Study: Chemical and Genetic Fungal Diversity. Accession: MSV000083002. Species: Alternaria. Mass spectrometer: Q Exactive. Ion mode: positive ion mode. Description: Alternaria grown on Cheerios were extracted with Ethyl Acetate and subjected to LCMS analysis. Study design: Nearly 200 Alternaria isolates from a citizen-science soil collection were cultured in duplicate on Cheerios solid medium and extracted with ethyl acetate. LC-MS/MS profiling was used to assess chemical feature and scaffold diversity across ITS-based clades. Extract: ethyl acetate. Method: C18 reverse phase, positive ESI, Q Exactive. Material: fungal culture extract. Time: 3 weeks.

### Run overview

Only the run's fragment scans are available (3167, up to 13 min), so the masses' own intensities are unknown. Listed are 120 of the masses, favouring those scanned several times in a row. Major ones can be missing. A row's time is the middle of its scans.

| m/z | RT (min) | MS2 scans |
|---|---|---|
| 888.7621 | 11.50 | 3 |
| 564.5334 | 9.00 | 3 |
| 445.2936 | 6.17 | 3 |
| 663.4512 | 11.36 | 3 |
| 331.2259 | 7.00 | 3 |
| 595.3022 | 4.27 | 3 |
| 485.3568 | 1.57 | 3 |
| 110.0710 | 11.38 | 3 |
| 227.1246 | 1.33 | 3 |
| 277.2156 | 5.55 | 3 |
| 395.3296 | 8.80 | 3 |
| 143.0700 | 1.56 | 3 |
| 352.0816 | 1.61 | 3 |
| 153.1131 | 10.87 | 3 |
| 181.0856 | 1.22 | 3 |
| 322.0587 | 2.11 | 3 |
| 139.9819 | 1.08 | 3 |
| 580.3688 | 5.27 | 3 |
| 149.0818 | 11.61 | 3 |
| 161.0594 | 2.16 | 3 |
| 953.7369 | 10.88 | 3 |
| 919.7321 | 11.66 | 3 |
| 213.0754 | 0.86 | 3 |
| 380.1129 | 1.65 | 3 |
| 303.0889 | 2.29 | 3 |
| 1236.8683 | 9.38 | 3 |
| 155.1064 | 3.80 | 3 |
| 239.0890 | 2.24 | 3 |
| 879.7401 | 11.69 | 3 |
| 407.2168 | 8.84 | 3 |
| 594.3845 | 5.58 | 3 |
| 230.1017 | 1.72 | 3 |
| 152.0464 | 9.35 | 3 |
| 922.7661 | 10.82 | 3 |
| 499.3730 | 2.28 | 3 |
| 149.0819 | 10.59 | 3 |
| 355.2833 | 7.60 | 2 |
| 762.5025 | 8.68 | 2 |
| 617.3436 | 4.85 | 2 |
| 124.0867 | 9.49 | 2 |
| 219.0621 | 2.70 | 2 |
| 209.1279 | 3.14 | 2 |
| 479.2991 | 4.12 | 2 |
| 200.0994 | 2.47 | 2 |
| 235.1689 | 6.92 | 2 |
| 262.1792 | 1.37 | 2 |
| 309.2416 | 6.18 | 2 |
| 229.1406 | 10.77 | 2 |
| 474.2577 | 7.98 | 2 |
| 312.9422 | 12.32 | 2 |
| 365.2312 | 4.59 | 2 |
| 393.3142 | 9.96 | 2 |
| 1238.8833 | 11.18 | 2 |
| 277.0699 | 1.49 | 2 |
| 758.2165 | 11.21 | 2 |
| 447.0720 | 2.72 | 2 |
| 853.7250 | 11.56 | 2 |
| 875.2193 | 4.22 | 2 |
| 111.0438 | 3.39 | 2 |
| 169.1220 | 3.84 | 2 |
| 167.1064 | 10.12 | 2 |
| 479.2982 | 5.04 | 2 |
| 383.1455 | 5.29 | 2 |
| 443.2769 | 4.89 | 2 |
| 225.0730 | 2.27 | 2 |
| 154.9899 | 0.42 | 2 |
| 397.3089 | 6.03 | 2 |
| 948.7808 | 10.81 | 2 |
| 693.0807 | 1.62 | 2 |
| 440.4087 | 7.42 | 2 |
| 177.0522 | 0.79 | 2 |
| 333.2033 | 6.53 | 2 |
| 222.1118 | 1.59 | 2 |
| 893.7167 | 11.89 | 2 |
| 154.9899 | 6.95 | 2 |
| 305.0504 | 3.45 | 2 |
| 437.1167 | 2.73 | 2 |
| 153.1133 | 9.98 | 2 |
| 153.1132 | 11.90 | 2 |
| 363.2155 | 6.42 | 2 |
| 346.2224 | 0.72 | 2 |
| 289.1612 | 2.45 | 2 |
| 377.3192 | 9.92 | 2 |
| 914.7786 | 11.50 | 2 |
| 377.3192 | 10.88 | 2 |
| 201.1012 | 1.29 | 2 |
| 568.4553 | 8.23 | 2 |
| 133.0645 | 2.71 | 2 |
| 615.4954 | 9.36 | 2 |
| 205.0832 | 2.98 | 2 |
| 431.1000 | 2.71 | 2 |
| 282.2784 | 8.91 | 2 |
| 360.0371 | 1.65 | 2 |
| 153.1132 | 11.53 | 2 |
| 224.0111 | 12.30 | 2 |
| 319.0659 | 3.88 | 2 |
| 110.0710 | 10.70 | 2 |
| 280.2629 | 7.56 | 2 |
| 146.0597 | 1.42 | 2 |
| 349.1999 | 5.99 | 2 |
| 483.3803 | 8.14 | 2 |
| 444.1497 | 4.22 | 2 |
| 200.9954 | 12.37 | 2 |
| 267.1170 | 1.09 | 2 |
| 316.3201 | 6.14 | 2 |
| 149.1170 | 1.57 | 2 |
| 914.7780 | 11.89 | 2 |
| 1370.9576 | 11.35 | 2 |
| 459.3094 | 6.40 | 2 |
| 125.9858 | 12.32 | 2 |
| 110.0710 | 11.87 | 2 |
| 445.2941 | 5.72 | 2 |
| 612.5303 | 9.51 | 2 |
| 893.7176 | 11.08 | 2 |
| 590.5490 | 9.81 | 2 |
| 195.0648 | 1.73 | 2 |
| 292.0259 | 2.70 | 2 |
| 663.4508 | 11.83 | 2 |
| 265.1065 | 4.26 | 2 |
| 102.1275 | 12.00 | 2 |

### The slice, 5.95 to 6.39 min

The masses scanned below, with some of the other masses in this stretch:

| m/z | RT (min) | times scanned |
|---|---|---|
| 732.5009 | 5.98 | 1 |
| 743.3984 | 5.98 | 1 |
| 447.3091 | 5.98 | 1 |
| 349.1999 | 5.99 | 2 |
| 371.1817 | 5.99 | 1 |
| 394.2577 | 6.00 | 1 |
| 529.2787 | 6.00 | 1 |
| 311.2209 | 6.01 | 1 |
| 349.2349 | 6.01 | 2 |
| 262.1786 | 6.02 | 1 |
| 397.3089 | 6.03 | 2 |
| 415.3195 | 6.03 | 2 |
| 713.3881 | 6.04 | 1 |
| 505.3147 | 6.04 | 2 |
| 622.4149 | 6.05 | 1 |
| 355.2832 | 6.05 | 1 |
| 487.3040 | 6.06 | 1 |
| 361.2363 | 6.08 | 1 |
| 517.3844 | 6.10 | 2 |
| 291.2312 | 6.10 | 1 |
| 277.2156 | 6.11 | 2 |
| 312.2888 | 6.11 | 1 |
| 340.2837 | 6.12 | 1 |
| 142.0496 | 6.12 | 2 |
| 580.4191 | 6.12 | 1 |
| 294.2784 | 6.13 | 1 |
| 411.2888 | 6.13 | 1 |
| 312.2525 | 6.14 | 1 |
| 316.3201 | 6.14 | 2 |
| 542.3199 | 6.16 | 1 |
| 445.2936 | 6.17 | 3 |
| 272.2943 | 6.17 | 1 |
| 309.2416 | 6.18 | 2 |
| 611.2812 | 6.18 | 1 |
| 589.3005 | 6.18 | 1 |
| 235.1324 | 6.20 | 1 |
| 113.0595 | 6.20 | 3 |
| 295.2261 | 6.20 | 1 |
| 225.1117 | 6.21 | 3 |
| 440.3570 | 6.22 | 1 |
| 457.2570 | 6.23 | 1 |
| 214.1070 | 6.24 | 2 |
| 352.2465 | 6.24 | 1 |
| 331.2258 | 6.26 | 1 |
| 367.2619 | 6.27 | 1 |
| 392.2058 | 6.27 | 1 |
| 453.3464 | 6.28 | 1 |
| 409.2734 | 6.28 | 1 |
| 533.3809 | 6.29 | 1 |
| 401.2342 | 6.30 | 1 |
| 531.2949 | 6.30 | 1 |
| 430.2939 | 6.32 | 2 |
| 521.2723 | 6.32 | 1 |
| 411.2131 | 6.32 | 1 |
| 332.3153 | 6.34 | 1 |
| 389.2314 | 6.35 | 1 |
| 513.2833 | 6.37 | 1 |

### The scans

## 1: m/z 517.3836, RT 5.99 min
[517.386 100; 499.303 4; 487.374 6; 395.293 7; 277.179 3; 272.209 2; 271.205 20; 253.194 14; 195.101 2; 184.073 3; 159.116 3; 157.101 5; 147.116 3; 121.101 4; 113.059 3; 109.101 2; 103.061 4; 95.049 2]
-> Ion C27H53N2O7+; neutral C27H52N2O7, RDBE 3; structure open.

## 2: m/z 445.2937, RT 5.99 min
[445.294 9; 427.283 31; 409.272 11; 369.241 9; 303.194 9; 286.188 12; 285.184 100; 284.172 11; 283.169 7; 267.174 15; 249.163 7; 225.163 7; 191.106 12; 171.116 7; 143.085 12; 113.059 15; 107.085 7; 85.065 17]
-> The ion is C27H41O5+. Class: Steroids and steroid derivatives.

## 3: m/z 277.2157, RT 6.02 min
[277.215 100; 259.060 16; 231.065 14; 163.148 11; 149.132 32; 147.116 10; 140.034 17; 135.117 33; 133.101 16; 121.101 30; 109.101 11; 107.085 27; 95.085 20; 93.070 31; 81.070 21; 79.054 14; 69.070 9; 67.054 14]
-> The ion is C18H29O2+.

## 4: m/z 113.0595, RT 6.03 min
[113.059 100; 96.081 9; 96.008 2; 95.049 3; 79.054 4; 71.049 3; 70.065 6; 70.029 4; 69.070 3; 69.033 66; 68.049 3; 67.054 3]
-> The ion is C6H9O2+.
Structure candidates for C6H10O3 [M+H-H2O]+, most likely first: (Hydroxyethyl)methacrylate, C=C(C)C(=O)OCCO: 39% | none of these: 61%

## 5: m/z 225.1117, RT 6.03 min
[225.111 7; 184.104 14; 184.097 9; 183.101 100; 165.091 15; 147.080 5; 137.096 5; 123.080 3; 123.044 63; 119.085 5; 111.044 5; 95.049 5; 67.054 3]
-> Ion C12H17O4+, likely [M+H]+ of C12H16O4; structure open.

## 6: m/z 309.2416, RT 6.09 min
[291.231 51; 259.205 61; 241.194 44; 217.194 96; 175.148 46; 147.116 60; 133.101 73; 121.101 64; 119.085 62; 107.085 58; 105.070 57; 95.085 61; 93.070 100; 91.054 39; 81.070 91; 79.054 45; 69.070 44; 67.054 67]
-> The ion is C19H33O3+.

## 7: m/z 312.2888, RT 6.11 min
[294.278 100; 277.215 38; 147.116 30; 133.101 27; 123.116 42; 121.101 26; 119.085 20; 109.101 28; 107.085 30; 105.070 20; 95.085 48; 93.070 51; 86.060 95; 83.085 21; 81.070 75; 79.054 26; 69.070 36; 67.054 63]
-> Tentatively the lipid SPB 19:2;O2 (C19H37NO2, [M+H]+).

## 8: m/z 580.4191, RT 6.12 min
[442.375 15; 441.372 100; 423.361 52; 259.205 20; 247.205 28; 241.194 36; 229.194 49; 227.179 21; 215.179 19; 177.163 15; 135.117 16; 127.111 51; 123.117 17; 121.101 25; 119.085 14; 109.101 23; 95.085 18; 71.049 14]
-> Tentative composition C33H58NO7+.

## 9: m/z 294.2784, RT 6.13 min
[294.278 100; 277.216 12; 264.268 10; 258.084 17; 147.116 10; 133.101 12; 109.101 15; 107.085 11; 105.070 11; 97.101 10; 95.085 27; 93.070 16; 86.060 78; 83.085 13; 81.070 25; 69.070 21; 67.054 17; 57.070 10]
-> Appears at about the same time as scan 7, and the two masses fit one molecule, C19H37NO2, as [M+H]+ there and [M+H-H2O]+ here. That would make the ion C19H36NO+.

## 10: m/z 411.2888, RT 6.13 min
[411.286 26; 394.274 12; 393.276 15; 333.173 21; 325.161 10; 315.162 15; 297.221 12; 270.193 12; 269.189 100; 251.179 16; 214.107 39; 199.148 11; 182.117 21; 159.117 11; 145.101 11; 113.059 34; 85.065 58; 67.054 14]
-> The ion is C27H39O3+. Class: Steroids and steroid derivatives.

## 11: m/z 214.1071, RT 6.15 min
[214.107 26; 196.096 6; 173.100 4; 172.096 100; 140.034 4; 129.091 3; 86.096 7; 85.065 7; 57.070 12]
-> The ion is C10H16NO4+.

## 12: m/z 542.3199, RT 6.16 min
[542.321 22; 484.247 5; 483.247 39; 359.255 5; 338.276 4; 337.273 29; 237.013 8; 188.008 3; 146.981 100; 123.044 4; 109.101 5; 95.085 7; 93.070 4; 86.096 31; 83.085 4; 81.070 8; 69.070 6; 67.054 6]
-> Ion C26H50NNaO7P+, likely [M+Na]+ of C26H50NO7P; structure open. Class: Glycerophospholipids.

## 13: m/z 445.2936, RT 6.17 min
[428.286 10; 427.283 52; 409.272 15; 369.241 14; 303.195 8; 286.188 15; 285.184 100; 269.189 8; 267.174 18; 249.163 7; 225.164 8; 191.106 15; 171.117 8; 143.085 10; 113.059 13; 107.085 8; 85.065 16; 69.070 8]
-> The ion is C27H41O5+. Class: Steroids and steroid derivatives.

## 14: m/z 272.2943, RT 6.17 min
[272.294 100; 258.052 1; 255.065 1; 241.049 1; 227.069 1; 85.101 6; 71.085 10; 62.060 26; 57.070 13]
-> Ion C17H38NO+, likely [M+H]+ of C17H37NO; structure open.
Structure candidates for C17H37NO [M+H]+, most likely first: CCCCCCCCCCCCCC(C)NCCO (in silico): 12% | 2-pentadecoxyethanamine, CCCCCCCCCCCCCCCOCCN: 10% | none of these: 78%

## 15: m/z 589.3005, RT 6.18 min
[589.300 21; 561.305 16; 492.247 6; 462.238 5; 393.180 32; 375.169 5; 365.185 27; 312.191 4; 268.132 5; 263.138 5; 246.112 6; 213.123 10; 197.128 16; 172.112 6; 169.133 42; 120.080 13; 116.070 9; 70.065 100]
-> Ion C33H41N4O6+, likely [M+H]+ of C33H40N4O6; structure open. Class: Peptidomimetics.
Structure candidates for C33H40N4O6 [M+H]+, most likely first: CC(C)C1NC(=O)C2CCCN2C(=O)C(Cc2ccccc2)NC(=O)C(Cc2ccccc2)OC(=O)C2CCCN2C1=O (in silico): 21% | none of these: 79%

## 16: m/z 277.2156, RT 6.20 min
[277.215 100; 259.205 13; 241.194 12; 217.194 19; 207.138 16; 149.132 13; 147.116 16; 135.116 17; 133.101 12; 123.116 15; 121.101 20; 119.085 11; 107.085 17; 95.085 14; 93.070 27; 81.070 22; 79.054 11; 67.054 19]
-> The ion is C18H29O2+. Class: Fatty Acyls.

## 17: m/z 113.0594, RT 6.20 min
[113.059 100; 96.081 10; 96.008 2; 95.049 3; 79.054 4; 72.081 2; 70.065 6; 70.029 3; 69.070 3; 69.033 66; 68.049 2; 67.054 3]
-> The ion is C6H9O2+. Possibly formed in the source.

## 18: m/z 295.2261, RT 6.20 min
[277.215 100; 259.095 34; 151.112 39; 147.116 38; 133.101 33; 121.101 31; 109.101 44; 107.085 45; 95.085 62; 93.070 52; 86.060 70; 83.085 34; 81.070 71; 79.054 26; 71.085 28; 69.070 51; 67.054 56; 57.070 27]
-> The ion is C18H31O3+.

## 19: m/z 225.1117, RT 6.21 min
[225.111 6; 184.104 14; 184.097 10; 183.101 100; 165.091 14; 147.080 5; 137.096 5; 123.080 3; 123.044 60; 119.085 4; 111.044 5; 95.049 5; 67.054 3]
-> Ion C12H17O4+, likely [M+H]+ of C12H16O4; structure open.

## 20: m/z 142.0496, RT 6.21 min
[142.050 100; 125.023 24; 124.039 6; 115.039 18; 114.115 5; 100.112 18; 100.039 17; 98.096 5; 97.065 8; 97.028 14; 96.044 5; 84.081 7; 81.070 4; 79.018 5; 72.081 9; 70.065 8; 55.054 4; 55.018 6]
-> The ion is C6H8NO3+.

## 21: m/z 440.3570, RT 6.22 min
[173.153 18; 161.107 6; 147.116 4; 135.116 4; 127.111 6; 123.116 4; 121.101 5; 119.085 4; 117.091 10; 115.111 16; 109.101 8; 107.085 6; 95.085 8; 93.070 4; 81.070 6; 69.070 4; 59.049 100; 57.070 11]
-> Ion C22H50NO7+, likely [M+NH4]+ of C22H46O7; structure open. Class: Organooxygen compounds.
Structure candidates for C22H46O7 [M+NH4]+, most likely first: CCCCOCC(C)OCC(C)OCC(C)OCC(C)OCC(C)OCC(C)O: 44% | CCCCOC(C)COC(C)COC(C)COC(C)COC(C)COC(C)CO: 14% | CC(C)COC(C)COC(C)COC(C)COC(C)COC(C)COC(C)CO: 5% | none of these: 37%

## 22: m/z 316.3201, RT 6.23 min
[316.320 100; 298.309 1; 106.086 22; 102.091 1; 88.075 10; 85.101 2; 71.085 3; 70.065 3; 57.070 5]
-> The ion is C19H42NO2+.

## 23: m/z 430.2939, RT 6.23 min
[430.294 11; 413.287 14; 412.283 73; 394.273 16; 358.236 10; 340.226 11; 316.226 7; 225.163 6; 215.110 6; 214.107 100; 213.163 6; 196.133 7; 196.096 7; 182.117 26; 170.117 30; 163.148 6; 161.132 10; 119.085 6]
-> Level 2: C26H39NO4 | [M+H]+ | CCC(C)c1c(O)c(C(=O)C2C3C(C)CC(C)CC3C=CC2C2(C)OC2C)c(O)n1C

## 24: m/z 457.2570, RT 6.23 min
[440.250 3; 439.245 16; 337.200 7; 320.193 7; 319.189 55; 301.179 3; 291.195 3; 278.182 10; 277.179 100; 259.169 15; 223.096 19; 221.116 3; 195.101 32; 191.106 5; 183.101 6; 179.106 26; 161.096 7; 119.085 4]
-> The ion is C27H37O6+.

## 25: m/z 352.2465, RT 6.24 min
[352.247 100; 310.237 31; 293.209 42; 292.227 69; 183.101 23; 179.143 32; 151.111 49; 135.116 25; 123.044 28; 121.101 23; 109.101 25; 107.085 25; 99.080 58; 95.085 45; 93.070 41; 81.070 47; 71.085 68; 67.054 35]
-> The ion is C20H34NO4+.

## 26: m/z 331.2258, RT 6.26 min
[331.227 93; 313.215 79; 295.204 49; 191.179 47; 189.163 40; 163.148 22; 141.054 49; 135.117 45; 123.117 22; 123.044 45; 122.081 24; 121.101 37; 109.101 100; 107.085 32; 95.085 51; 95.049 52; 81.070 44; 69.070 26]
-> The ion is C21H31O3+. Class: Prenol lipids.

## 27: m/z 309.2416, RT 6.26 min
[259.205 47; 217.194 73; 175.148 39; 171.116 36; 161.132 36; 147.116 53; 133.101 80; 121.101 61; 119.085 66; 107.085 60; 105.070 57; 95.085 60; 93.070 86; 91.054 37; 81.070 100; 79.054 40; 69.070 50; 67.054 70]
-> The ion is C19H33O3+.

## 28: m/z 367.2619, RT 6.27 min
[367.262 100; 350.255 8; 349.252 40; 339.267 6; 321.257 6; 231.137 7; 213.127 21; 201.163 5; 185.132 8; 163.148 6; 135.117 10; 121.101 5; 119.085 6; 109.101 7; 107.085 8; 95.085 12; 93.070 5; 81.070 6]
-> The ion is C25H35O2+. Class: Prenol lipids.

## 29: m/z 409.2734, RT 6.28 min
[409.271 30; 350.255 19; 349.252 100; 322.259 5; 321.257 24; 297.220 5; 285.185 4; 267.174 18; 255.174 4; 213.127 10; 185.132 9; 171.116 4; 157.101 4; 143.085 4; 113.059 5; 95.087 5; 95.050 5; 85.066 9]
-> The ion is C27H37O3+.

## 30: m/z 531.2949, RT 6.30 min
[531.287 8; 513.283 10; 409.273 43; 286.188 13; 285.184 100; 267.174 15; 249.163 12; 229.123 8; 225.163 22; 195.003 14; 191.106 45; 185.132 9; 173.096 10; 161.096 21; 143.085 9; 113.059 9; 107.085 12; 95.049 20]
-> The ion is C30H43O8+.

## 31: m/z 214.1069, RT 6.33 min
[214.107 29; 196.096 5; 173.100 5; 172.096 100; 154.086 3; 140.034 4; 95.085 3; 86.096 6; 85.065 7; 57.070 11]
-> The ion is C10H16NO4+.

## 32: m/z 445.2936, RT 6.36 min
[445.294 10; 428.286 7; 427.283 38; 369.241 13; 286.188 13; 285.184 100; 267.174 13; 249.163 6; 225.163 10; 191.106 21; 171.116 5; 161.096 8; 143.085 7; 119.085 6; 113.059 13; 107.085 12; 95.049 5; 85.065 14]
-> The ion is C27H41O5+. Class: Steroids and steroid derivatives.

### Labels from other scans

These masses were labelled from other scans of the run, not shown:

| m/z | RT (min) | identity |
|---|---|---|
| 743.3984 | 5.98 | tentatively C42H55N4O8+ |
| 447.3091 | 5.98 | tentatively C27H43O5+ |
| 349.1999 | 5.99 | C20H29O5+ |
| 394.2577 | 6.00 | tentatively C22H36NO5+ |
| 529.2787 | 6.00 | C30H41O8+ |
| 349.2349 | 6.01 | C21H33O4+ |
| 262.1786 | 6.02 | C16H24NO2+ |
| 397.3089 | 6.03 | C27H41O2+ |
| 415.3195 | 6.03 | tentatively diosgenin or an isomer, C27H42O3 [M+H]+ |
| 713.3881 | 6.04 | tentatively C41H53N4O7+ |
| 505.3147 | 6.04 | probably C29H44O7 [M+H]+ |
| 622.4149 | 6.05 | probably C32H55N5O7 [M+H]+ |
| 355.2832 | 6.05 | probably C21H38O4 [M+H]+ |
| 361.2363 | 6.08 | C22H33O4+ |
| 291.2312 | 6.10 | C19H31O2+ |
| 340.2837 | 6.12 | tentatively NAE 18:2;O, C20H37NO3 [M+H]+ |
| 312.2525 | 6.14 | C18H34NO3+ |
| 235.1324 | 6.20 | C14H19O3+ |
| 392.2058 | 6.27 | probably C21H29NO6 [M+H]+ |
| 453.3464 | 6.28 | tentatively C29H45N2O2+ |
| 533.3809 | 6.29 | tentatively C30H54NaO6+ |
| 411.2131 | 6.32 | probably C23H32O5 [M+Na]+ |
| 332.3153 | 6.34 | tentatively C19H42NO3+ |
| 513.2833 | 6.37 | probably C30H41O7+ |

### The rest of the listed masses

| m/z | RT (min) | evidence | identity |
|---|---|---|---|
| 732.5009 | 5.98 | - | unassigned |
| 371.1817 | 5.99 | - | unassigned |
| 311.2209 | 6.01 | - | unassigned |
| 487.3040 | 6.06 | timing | probably [M+H-H2O]+ of the molecule that gives 505.3147 (C29H44O7) |
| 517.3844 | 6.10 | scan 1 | C27H53N2O7+ |
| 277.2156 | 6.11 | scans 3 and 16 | C18H29O2+ |
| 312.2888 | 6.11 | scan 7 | tentatively SPB 19:2;O2, C19H37NO2 [M+H]+ |
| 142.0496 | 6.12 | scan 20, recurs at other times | C6H8NO3+ (perhaps background, or a peak's tail) |
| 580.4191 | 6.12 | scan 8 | tentatively C33H58NO7+ |
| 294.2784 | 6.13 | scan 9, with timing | probably [M+H-H2O]+ of the molecule that gives 312.2888 (tentatively SPB 19:2;O2) |
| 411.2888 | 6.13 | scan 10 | C27H39O3+ |
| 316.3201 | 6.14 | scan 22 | C19H42NO2+ |
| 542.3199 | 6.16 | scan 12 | probably C26H50NO7P [M+Na]+ |
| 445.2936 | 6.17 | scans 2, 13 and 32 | C27H41O5+ |
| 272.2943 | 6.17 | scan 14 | probably C17H37NO [M+H]+ |
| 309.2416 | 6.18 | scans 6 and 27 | C19H33O3+ |
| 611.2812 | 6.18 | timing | probably [M+Na]+ of the molecule that gives 589.3005 (C33H40N4O6) |
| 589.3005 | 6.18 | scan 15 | probably C33H40N4O6 [M+H]+ |
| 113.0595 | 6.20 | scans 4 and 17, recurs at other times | C6H9O2+ (perhaps background, or a peak's tail) |
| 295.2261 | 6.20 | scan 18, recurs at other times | C18H31O3+ (perhaps background, or a peak's tail) |
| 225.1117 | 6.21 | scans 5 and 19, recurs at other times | probably C12H16O4 [M+H]+ (perhaps background, or a peak's tail) |
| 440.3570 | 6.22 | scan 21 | probably C22H46O7 [M+NH4]+ |
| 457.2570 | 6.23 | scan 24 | C27H37O6+ |
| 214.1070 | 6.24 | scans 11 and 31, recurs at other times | C10H16NO4+ (perhaps background, or a peak's tail) |
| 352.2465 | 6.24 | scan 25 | C20H34NO4+ |
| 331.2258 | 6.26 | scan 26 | C21H31O3+ |
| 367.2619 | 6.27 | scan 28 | C25H35O2+ |
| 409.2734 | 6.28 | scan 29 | C27H37O3+ |
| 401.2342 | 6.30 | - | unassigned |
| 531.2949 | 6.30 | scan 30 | C30H43O8+ |
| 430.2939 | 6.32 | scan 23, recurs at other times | putatively CCC(C)c1c(O)c(C(=O)C2C3C(C)CC(C)CC3C=CC2C2(C)OC2C)c(O)n1C, C26H39NO4 [M+H]+ (perhaps background, or a peak's tail) |
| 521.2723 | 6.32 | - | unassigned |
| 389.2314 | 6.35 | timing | probably [M+H]+ of the molecule that gives 411.2131 (C23H32O5) |

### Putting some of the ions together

- At 6.04 min, 2 masses probably come from one molecule, C29H44O7: 505.3147 [M+H]+ and 487.3040 [M+H-H2O]+.
- At 6.11 min, 2 masses probably come from one molecule, tentatively SPB 19:2;O2 (C19H37NO2): 312.2888 [M+H]+ and 294.2784 [M+H-H2O]+.
- At 6.18 min, 2 masses probably come from one molecule, C33H40N4O6: 589.3005 [M+H]+ and 611.2812 [M+Na]+.
- At 6.32 min, 2 masses probably come from one molecule, C23H32O5: 411.2131 [M+Na]+ and 389.2314 [M+H]+.